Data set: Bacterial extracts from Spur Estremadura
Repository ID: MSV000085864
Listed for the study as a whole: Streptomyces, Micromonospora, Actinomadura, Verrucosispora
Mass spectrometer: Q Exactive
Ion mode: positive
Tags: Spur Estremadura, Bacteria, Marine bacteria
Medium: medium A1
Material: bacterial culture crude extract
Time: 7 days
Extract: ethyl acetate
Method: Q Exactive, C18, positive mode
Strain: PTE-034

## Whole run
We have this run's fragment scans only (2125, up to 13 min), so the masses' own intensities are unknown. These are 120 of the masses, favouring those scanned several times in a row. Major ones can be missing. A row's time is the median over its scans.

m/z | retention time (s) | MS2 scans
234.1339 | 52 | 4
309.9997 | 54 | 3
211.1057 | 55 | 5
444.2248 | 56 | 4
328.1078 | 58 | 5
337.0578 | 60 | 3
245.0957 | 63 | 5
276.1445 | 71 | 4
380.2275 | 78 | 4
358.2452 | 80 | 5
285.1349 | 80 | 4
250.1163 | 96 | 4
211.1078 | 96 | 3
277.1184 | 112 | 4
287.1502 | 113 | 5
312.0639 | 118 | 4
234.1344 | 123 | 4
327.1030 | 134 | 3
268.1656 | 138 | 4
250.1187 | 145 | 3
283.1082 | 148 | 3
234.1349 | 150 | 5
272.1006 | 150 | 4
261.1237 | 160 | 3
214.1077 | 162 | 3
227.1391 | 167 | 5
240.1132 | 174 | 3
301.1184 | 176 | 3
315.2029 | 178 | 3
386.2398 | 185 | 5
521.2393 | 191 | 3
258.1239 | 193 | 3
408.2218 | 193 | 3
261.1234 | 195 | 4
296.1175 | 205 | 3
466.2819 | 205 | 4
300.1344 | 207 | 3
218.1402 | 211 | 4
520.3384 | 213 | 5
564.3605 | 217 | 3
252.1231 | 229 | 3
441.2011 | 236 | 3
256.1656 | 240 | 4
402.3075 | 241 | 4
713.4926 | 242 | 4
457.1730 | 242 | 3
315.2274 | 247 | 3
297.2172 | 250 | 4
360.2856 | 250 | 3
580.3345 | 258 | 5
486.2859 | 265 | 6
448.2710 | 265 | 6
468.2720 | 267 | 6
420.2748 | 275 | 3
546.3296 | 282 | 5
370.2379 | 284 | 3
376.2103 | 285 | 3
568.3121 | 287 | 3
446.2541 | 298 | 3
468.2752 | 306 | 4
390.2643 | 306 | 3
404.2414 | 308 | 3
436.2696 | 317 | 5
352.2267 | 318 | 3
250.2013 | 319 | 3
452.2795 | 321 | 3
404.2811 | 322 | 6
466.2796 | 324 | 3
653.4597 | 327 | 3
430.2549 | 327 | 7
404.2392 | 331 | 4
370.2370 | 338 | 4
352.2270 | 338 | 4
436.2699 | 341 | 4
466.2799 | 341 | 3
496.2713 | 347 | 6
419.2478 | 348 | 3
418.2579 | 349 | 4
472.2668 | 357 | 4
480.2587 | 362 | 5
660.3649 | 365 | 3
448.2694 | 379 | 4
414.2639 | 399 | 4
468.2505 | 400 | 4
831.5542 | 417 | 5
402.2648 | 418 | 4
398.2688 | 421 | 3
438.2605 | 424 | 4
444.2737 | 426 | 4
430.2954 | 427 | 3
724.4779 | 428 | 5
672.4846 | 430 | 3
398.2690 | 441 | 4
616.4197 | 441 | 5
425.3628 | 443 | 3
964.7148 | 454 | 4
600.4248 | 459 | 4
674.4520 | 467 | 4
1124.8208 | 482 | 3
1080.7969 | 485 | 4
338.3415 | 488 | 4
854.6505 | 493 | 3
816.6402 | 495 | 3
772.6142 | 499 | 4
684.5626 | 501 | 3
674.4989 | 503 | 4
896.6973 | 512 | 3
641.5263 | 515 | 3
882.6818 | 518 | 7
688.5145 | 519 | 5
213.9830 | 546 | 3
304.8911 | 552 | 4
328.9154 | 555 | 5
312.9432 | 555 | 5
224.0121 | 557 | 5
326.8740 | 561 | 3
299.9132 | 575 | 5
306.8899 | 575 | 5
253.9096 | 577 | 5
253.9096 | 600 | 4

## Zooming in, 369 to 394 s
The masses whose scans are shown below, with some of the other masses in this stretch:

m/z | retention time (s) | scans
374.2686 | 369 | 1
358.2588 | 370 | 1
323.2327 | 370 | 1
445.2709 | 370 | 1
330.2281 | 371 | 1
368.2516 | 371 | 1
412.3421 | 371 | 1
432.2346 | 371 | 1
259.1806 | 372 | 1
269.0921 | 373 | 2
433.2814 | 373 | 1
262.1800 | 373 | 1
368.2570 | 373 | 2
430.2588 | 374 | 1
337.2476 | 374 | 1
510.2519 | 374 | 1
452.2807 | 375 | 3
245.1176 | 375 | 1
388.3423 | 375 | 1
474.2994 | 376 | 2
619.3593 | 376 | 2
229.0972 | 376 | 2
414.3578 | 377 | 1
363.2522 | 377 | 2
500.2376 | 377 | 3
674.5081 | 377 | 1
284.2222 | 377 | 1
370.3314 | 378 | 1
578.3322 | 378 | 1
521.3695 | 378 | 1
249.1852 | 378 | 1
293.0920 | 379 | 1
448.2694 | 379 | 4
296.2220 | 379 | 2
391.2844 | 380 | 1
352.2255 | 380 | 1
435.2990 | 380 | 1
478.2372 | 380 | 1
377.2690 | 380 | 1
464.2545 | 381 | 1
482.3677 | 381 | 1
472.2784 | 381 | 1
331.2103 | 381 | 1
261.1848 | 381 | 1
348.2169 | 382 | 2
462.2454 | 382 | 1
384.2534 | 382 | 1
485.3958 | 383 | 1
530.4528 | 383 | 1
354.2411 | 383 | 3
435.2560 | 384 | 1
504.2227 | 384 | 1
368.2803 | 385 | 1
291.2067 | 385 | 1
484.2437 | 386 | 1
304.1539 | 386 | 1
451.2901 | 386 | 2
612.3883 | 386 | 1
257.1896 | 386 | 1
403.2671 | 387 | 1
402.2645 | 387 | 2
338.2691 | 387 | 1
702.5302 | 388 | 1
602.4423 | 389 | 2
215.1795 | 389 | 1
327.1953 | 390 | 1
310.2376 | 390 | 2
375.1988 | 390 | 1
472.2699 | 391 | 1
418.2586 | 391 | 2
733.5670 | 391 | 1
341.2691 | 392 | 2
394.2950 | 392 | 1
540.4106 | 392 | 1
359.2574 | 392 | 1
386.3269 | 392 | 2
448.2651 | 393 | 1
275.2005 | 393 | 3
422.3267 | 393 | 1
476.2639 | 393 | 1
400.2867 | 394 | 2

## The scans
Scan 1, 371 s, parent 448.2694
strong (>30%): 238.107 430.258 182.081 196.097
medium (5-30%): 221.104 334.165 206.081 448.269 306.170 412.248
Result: Ion formula probably C25H38NO6+. This ion alone may not settle the call.
Fragment ions:
448.269: precursor
430.258: C25H36NO5+ loss of H2O
412.248: C25H34NO4+ loss of 2 H2O
334.165: C18H24NO5+
306.170: C17H24NO4+
238.107: C12H16NO4+
221.104: C12H15NO3+•
206.081: C11H12NO3+
196.097: C10H14NO3+
182.081: C9H12NO3+

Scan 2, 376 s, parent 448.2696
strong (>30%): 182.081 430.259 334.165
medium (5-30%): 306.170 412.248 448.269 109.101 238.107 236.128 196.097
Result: Ion formula C25H38NO6+; adduct and structure open. This ion alone may not settle the call.
Fragment ions:
448.269: precursor
430.259: C25H36NO5+ loss of H2O
412.248: C25H34NO4+ loss of 2 H2O
334.165: C18H24NO5+
306.170: C17H24NO4+
238.107: C12H16NO4+
236.128: C13H18NO3+
196.097: C10H14NO3+
182.081: C9H12NO3+
109.101: C8H13+

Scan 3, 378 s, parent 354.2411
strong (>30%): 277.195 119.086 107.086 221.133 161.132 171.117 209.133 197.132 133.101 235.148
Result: Likely formula C23H31NO2 ([M+H]+, ion C23H32NO2+).
Fragment ions:
277.195: C21H25+ loss of C2H7NO2
235.148: C18H19+
221.133: C17H17+
209.133: C16H17+
197.132: C15H17+
171.117: C13H15+
161.132: C12H17+
133.101: C10H13+
119.086: C9H11+
107.086: C8H11+

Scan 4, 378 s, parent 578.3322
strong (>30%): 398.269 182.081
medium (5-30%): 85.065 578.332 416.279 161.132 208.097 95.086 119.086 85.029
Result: [M+H]+ of C31H47NO9; a weak lead is Glucopiericidin B, CC=C(C)C(O)C(C)C=C(C)C=CCC(C)=CCc1nc(OC)c(OC)c(OC2OC(CO)C(O)C(O)C2O)c1C or something close to it.
Fragment ions:
578.332: precursor
416.279: C25H38NO4+
398.269: C25H36NO3+
208.097: C11H14NO3+
182.081: C9H12NO3+
161.132: C12H17+
119.086: C9H11+
95.086: C7H11+
85.065: C5H9O+
85.029: C4H5O2+
Candidates for C31H47NO9 [M+H]+, with the chance of each:
Glucopiericidin B, CC=C(C)C(O)C(C)C=C(C)C=CCC(C)=CCc1nc(OC)c(OC)c(OC2OC(CO)C(O)C(O)C2O)c1C (0.14)
Glucopiericidin, CC=C(C)C(OC1OC(CO)C(O)C(O)C1O)C(C)C=C(C)C=CCC(C)=CCc1nc(OC)c(OC)c(O)c1C (0.10)
not listed (0.76)

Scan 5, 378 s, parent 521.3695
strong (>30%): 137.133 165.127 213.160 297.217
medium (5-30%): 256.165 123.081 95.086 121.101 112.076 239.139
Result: Low-mass fragments fit 137.133 C10H17+, 121.101 C9H13+, 95.086 C7H11+.

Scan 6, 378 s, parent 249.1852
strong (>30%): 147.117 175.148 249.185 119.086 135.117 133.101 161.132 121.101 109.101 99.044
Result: Ion formula C16H25O2+; adduct and structure open.
Fragment ions:
249.185: precursor
175.148: C13H19+ loss of C3H6O2
161.132: C12H17+ loss of C4H8O2
147.117: C11H15+
135.117: C10H15+
133.101: C10H13+
121.101: C9H13+
119.086: C9H11+
109.101: C8H13+
99.044: C5H7O2+

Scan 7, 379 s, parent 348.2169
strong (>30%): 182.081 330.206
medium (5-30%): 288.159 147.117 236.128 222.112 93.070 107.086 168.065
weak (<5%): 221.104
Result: Likely formula C20H29NO4 ([M+H]+, ion C20H30NO4+).
Fragment ions:
330.206: C20H28NO3+ loss of H2O
288.159: C17H22NO3+ loss of C3H8O
236.128: C13H18NO3+
222.112: C12H16NO3+
182.081: C9H12NO3+
168.065: C8H10NO3+
147.117: C11H15+
107.086: C8H11+
93.070: C7H9+

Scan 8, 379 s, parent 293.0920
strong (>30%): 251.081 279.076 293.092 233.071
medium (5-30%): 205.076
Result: Likely formula C17H12N2O3 ([M+H]+, ion C17H13N2O3+).
Fragment ions:
293.092: precursor
279.076: C16H11N2O3+ loss of CH2
251.081: C15H11N2O2+ loss of C2H2O
233.071: C15H9N2O+ loss of C2H4O2
205.076: C14H9N2+ loss of C3H4O3
Candidates for C17H12N2O3 [M+H]+, with the chance of each:
methyl 1-(furan-3-yl)-9H-pyrido[3,4-b]indole-3-carboxylate, COC(=O)c1cc2c([nH]c3ccccc32)c(-c2ccoc2)n1 (0.38)
methyl 1-(furan-2-yl)-9H-pyrido[3,4-b]indole-3-carboxylate, COC(=O)c1cc2c([nH]c3ccccc32)c(-c2ccco2)n1 (0.21)
not listed (0.41)

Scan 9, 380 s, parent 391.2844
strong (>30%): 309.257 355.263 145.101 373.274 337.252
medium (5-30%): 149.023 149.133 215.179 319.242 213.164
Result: [M+H]+, C24H38O4, CC(CCC(=O)O)C1CCC2C3CCC4CC(O)CCC4(C)C3CC(=O)C12C, 12-Ketolithocholic acid [level 2].
Fragment ions:
373.274: C24H37O3+ loss of H2O
355.263: C24H35O2+ loss of 2 H2O
337.252: C24H33O+ loss of 3 H2O
319.242: C24H31+
309.257: C23H33+
215.179: C16H23+
213.164: C16H21+
149.133: C11H17+
145.101: C11H13+

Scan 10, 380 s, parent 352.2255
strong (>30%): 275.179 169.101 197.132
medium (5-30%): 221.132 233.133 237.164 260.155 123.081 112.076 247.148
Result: Ion formula C23H30NO2+; adduct and structure open.
Fragment ions:
275.179: C21H23+ loss of C2H7NO2
260.155: C20H20+•
247.148: C19H19+
237.164: C18H21+
233.133: C18H17+
221.132: C17H17+
197.132: C15H17+
169.101: C13H13+
123.081: C8H11O+
112.076: C6H10NO+

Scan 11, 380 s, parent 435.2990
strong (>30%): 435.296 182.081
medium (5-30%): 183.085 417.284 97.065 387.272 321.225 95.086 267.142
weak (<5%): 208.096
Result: Low-mass fragments fit 97.065 C6H9O+, 95.086 C7H11+.

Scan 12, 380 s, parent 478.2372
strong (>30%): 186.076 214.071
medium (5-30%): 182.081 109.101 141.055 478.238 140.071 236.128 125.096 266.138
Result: Low-mass fragments fit 109.101 C8H13+.

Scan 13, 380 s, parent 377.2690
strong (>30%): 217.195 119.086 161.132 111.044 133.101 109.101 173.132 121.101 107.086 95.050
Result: Ion formula C23H37O4+; adduct and structure open.
Fragment ions:
217.195: C16H25+
173.132: C13H17+
161.132: C12H17+
133.101: C10H13+
121.101: C9H13+
119.086: C9H11+
111.044: C6H7O2+
109.101: C8H13+
107.086: C8H11+
95.050: C6H7O+

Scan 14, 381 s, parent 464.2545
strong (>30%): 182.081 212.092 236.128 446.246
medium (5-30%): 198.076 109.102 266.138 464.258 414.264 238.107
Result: Mass differences fit H2O to 446.246. Ranked ion formulas (unconfirmed): C27H34N3O4+ 0.77; C25H39NO5P+ 0.15. The first would be C27H33N3O4 as [M+H]+. Assuming C27H34N3O4+: fragment formulas: 446.246 C27H32N3O3+, 266.138 C14H20NO4+, 238.107 C12H16NO4+, 236.128 C13H18NO3+, 212.092 C10H14NO4+, 198.076 C9H12NO4+, 182.081 C9H12NO3+, 109.102 C8H13+.

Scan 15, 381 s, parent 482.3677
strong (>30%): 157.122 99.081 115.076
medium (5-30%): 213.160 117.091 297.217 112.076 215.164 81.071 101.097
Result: Likely formula C24H48O8 ([M+NH4]+, ion C24H52NO8+).
Fragment ions:
215.164: C12H23O3+
157.122: C9H17O2+
117.091: C6H13O2+
115.076: C6H11O2+
101.097: C6H13O+
99.081: C6H11O+
81.071: C6H9+
Candidates for C24H48O8 [M+NH4]+, with the chance of each:
C=CCOCC(C)OCC(C)OCC(C)OCC(C)OCC(C)OCC(C)OCC(C)O (in silico) (0.16)
1,5,9,13,17,21,25,29-octaoxacyclodotriacontane, C1COCCCOCCCOCCCOCCCOCCCOCCCOCCCOC1 (0.05)
CCC(C)(C)C(=O)OCCCOCCCOCCCOCCCOCCCOCCCO (0.05)
not listed (0.74)

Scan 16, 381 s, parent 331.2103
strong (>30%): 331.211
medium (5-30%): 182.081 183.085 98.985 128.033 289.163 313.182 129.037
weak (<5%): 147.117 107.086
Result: Mass differences fit C3H6 to 289.163. Low-mass fragments fit 147.117 C11H15+, 107.086 C8H11+.

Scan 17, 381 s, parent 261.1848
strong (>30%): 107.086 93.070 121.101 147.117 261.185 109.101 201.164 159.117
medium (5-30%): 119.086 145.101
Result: Ion formula C17H25O2+; adduct and structure open.
Fragment ions:
261.185: precursor
201.164: C15H21+ loss of C2H4O2
159.117: C12H15+
147.117: C11H15+
145.101: C11H13+
121.101: C9H13+
119.086: C9H11+
109.101: C8H13+
107.086: C8H11+
93.070: C7H9+

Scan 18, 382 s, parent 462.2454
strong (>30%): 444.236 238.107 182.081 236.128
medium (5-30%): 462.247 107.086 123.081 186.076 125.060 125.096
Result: Mass differences fit H2O to 444.236. Ranked ion formulas (unconfirmed): C23H37NNaO7+ 0.60; C20H36N3O9+ 0.34. The first would be C23H37NO7 as [M+Na]+. Assuming C23H37NNaO7+: assigned ions: 444.236 C23H35NNaO6+, 238.107 C12H16NO4+, 236.128 C13H18NO3+, 186.076 C8H12NO4+, 182.081 C9H12NO3+, 125.096 C8H13O+, 125.060 C7H9O2+, 123.081 C8H11O+, 107.086 C8H11+.

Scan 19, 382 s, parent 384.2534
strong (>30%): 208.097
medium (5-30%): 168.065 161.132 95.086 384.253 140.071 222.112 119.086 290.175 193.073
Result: Likely formula C24H33NO3 ([M+H]+, ion C24H34NO3+).
Fragment ions:
384.253: precursor
290.175: C17H24NO3+ loss of C7H10
222.112: C12H16NO3+
208.097: C11H14NO3+
168.065: C8H10NO3+
161.132: C12H17+
140.071: C7H10NO2+
119.086: C9H11+
95.086: C7H11+
Candidates, with the chance of each:
CC=C(C)C(O)C(C)C=C(C)C=CCC(C)=CCc1cc(=O)c(OC)c(OC)[nH]1 as [M+H-H2O]+ (0.15)
7-demethylpiericidin a1, CC=C(C)C(O)C(C)C=CC=CCC(C)=CCc1[nH]c(OC)c(OC)c(=O)c1C as [M+H-H2O]+ (0.05)
CC=C(C)C=C(C)C=C(C)C=CCC(C)=CCc1nc(O)c(OC)c(O)c1C as [M+H]+ (in silico) (0.05)
not listed (0.75)

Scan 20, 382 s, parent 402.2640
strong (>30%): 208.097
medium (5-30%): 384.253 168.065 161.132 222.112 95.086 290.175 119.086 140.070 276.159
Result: Likely formula C24H35NO4 ([M+H]+, ion C24H36NO4+).
Fragment ions:
384.253: C24H34NO3+ loss of H2O
290.175: C17H24NO3+
276.159: C16H22NO3+
222.112: C12H16NO3+
208.097: C11H14NO3+
168.065: C8H10NO3+
161.132: C12H17+
140.070: C7H10NO2+
119.086: C9H11+
95.086: C7H11+

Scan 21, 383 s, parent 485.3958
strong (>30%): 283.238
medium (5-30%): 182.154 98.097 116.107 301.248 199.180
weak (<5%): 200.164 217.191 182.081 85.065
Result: Ion formula probably C27H53N2O5+.
Fragment ions:
301.248: C16H33N2O3+
283.238: C16H31N2O2+
217.191: C11H25N2O2+
200.164: C11H22NO2+
199.180: C11H23N2O+
182.154: C11H20NO+
182.081: C9H12NO3+
116.107: C6H14NO+
98.097: C6H12N+
Candidates for C27H52N2O5 [M+H]+, with the chance of each:
CNC(CCCCNC(=O)CCCCCCCCCCCCCCCCCCC(=O)O)C(=O)O (0.12)
not listed (0.88)

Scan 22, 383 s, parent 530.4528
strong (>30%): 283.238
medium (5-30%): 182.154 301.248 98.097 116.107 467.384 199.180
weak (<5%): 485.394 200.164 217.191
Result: Low-mass fragments fit 98.097 C6H12N+. Ranked ion formulas (unconfirmed): C29H60N3O5+ 0.18.

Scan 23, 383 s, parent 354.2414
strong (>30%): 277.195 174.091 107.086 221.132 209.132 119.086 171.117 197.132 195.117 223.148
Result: Likely formula C23H31NO2 ([M+H]+, ion C23H32NO2+).
Fragment ions:
277.195: C21H25+ loss of C2H7NO2
223.148: C17H19+
221.132: C17H17+
209.132: C16H17+
197.132: C15H17+
195.117: C15H15+
174.091: C11H12NO+
171.117: C13H15+
119.086: C9H11+
107.086: C8H11+

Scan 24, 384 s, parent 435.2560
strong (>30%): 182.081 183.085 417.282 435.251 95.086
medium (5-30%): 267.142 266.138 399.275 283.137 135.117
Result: Low-mass fragments fit 135.117 C10H15+, 95.086 C7H11+.

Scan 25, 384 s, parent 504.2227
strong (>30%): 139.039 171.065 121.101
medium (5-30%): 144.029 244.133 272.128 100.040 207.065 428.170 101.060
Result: Likely formula C26H33NO9 ([M+H]+, ion C26H34NO9+).
Fragment ions:
428.170: C23H26NO7+ loss of C3H8O2
272.128: C16H18NO3+
244.133: C15H18NO2+
207.065: C11H11O4+
171.065: C8H11O4+
144.029: C5H6NO4+
139.039: C7H7O3+
121.101: C9H13+
101.060: C5H9O2+
100.040: C4H6NO2+
Candidates for C26H33NO9 [M+H]+, with the chance of each:
Antibiotic BU-2313 B, COC(=O)C1C(C)OC2(C)CC(=O)C3OC12OC(C(C)C=C(C)C=CC(O)=C1C(=O)CNC1=O)C3C (0.17)
COC(=O)C1C(C)OC2C(C)C(=O)C3OC21OC(C(C)C=C(C)C=CC(O)=C1C(=O)CNC1=O)C3C (0.15)
COC(=O)C(C)C1OC12CC(=O)C1OC2(C)OC(C(C)C=C(C)C=CC(=O)C2=C(O)NCC2=O)C1C (0.05)
not listed (0.63)

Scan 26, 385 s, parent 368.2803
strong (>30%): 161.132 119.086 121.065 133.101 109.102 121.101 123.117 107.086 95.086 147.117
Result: Likely formula C21H34O4 ([M+NH4]+, ion C21H38NO4+).
Fragment ions:
161.132: C12H17+
147.117: C11H15+
133.101: C10H13+
123.117: C9H15+
121.101: C9H13+
121.065: C8H9O+
119.086: C9H11+
109.102: C8H13+
107.086: C8H11+
95.086: C7H11+

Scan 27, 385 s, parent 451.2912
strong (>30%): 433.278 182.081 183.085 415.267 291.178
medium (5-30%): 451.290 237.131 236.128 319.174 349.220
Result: Unknown.

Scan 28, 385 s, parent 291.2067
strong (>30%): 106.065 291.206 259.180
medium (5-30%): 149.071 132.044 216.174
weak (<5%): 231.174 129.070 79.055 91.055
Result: Mass differences fit CH4O to 259.180, C2H5NO2 to 216.174. Ranked ion formulas (unconfirmed): C17H27N2O2+ 0.84. The first would be C17H26N2O2 as [M+H]+. Assuming C17H27N2O2+: assigned product ions: 259.180 C16H23N2O+, 231.174 C16H23O+, 216.174 C15H22N+, 149.071 C8H9N2O+, 132.044 C8H6NO+, 129.070 C10H9+, 106.065 C7H8N+.

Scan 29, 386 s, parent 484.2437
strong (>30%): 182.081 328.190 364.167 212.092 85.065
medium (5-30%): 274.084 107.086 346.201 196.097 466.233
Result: Mass differences fit H2O to 466.233. Low-mass fragments fit 107.086 C8H11+, 85.065 C5H9O+. Ranked ion formulas (unconfirmed): C26H34N3O6+ 0.23.

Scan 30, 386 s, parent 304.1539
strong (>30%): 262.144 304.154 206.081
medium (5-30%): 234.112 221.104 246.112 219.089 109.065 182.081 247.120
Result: Likely formula C17H21NO4 ([M+H]+, ion C17H22NO4+).
Fragment ions:
304.154: precursor
262.144: C15H20NO3+ loss of C2H2O
247.120: C14H17NO3+•
246.112: C14H16NO3+ loss of C3H6O
234.112: C13H16NO3+ loss of C4H6O
221.104: C12H15NO3+•
219.089: C12H13NO3+•
206.081: C11H12NO3+ loss of C6H10O
182.081: C9H12NO3+
109.065: C7H9O+

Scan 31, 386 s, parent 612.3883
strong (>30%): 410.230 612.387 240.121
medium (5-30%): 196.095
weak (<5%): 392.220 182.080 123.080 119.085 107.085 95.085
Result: Ranked ion formulas (unconfirmed): C36H54NO7+ 0.08.

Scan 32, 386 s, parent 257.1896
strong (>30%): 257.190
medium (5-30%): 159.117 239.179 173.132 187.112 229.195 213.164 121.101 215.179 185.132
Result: Ion formula C18H25O+; adduct and structure open.
Fragment ions:
257.190: precursor
239.179: C18H23+ loss of H2O
229.195: C17H25+ loss of CO
215.179: C16H23+ loss of C2H2O
213.164: C16H21+ loss of C2H4O
187.112: C13H15O+ loss of C5H10
185.132: C14H17+ loss of C4H8O
173.132: C13H17+ loss of C5H8O
159.117: C12H15+ loss of C6H10O
121.101: C9H13+

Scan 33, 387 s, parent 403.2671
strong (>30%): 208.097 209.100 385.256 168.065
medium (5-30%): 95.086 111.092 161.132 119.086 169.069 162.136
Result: Likely formula C24H35NO4 ([M+H]+, ion C24H36NO4+). The selected precursor is its M+1 isotope peak.

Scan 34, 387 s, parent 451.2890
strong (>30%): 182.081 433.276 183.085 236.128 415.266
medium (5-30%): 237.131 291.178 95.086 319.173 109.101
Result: Mass differences fit 2 H2O to 415.266. Low-mass fragments fit 109.101 C8H13+, 95.086 C7H11+.

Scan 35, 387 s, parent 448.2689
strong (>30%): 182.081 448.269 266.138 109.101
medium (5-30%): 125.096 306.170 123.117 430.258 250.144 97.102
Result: Ion formula probably C25H38NO6+. Possibly formed in the source.
Fragment ions:
448.269: precursor
430.258: C25H36NO5+ loss of H2O
306.170: C17H24NO4+
266.138: C14H20NO4+
250.144: C14H20NO3+
182.081: C9H12NO3+
125.096: C8H13O+
123.117: C9H15+
109.101: C8H13+
97.102: C7H13+

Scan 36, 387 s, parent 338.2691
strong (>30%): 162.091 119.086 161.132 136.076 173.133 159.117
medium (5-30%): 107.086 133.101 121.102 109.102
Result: Ion formula C20H36NO3+; adduct and structure open.
Fragment ions:
173.133: C13H17+
162.091: C10H12NO+
161.132: C12H17+
159.117: C12H15+
136.076: C8H10NO+
133.101: C10H13+
121.102: C9H13+
119.086: C9H11+
109.102: C8H13+
107.086: C8H11+

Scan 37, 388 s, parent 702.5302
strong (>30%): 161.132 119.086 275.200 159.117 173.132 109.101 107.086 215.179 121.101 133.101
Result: Ion formula probably C42H72NO7+.
Fragment ions:
275.200: C18H27O2+
215.179: C16H23+
173.132: C13H17+
161.132: C12H17+
159.117: C12H15+
133.101: C10H13+
121.101: C9H13+
119.086: C9H11+
109.101: C8H13+
107.086: C8H11+

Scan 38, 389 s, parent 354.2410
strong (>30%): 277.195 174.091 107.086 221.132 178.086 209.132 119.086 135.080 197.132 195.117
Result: Likely formula C23H31NO2 ([M+H]+, ion C23H32NO2+).
Fragment ions:
277.195: C21H25+ loss of C2H7NO2
221.132: C17H17+
209.132: C16H17+
197.132: C15H17+
195.117: C15H15+
178.086: C10H12NO2+
174.091: C11H12NO+
135.080: C9H11O+
119.086: C9H11+
107.086: C8H11+

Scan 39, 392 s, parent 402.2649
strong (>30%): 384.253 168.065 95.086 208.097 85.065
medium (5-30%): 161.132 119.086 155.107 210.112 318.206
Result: Likely formula C24H35NO4 ([M+H]+, ion C24H36NO4+).
Fragment ions:
384.253: C24H34NO3+ loss of H2O
318.206: C19H28NO3+ loss of C5H8O
210.112: C11H16NO3+
208.097: C11H14NO3+
168.065: C8H10NO3+
161.132: C12H17+
155.107: C9H15O2+
119.086: C9H11+
95.086: C7H11+
85.065: C5H9O+

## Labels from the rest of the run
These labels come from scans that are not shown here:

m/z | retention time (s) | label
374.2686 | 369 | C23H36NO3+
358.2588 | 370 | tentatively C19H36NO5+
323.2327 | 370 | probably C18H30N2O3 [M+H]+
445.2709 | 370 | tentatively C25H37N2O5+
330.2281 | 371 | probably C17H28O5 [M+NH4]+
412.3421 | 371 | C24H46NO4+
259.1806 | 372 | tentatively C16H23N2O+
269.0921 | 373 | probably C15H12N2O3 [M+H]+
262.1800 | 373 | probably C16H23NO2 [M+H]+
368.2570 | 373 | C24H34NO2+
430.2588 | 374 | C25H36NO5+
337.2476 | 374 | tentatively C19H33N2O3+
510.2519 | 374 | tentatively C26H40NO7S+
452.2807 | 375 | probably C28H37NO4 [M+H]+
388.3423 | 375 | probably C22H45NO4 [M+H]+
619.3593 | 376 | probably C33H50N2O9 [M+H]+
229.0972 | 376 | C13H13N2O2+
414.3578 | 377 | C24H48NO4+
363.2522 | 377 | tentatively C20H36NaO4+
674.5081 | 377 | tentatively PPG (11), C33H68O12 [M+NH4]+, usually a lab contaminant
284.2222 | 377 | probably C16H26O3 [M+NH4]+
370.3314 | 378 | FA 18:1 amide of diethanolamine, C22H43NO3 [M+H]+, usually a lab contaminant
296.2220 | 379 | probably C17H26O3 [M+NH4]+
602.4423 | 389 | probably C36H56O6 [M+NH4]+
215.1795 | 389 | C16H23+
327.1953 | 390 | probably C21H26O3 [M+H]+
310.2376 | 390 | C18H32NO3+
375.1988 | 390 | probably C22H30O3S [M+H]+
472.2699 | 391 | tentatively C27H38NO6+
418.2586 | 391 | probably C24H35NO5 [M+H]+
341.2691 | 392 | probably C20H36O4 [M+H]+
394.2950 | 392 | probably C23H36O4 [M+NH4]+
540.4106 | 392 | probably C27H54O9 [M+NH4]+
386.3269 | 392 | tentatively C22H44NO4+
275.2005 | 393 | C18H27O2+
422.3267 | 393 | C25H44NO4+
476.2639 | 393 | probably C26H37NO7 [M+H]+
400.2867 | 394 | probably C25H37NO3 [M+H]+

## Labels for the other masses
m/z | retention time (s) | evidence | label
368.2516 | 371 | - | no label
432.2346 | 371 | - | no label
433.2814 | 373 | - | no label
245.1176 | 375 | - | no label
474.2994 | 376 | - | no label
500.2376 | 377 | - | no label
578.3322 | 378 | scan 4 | tentatively Glucopiericidin B or an isomer, C31H47NO9 [M+H]+
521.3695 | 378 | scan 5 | no label
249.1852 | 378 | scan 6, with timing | probably [M+H-H2O]+ of the molecule that gives 284.2222 (C16H26O3)
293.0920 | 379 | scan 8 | probably C17H12N2O3 [M+H]+
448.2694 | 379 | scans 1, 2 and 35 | tentatively C25H38NO6+
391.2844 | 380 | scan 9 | putatively 12-Ketolithocholic acid, C24H38O4 [M+H]+
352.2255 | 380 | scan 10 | C23H30NO2+
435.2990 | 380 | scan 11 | no label
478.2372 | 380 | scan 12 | no label
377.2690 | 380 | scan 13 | C23H37O4+
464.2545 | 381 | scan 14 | no label
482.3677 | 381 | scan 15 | probably C24H48O8 [M+NH4]+
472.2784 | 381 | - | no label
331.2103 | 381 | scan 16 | no label
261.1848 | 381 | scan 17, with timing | probably [M+H-H2O]+ of the molecule that gives 296.2220 (C17H26O3)
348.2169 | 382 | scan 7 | probably C20H29NO4 [M+H]+
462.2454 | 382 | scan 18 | no label
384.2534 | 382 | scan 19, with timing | probably [M+H-H2O]+ of the molecule that gives 402.2645 (C24H35NO4)
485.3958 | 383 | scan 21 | tentatively C27H53N2O5+
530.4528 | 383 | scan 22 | no label
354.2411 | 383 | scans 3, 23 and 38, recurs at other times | probably C23H31NO2 [M+H]+ (perhaps background, or a peak's tail)
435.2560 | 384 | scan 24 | no label
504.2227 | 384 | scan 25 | probably C26H33NO9 [M+H]+
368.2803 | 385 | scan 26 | probably C21H34O4 [M+NH4]+
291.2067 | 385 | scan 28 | no label
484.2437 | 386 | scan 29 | no label
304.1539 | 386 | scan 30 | probably C17H21NO4 [M+H]+
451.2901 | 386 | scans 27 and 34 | no label
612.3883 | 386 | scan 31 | no label
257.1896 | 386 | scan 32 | C18H25O+
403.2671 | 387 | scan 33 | perhaps an isotope peak of C24H36NO4+
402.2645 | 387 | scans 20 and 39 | probably C24H35NO4 [M+H]+
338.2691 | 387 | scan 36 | C20H36NO3+
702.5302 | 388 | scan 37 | tentatively C42H72NO7+
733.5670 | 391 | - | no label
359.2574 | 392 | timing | probably [M+H-H2O]+ of the molecule that gives 394.2950 (C23H36O4)
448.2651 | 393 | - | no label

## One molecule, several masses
- At 377 s, 2 masses probably come from one molecule, C16H26O3: 284.2222 [M+NH4]+ and 249.1852 [M+H-H2O]+.
- At 379 s, 2 masses probably come from one molecule, C17H26O3: 296.2220 [M+NH4]+ and 261.1848 [M+H-H2O]+.
- At 387 s, 2 masses probably come from one molecule, C24H35NO4: 402.2645 [M+H]+ and 384.2534 [M+H-H2O]+.
- At 392 s, 2 masses probably come from one molecule, C23H36O4: 394.2950 [M+NH4]+ and 359.2574 [M+H-H2O]+.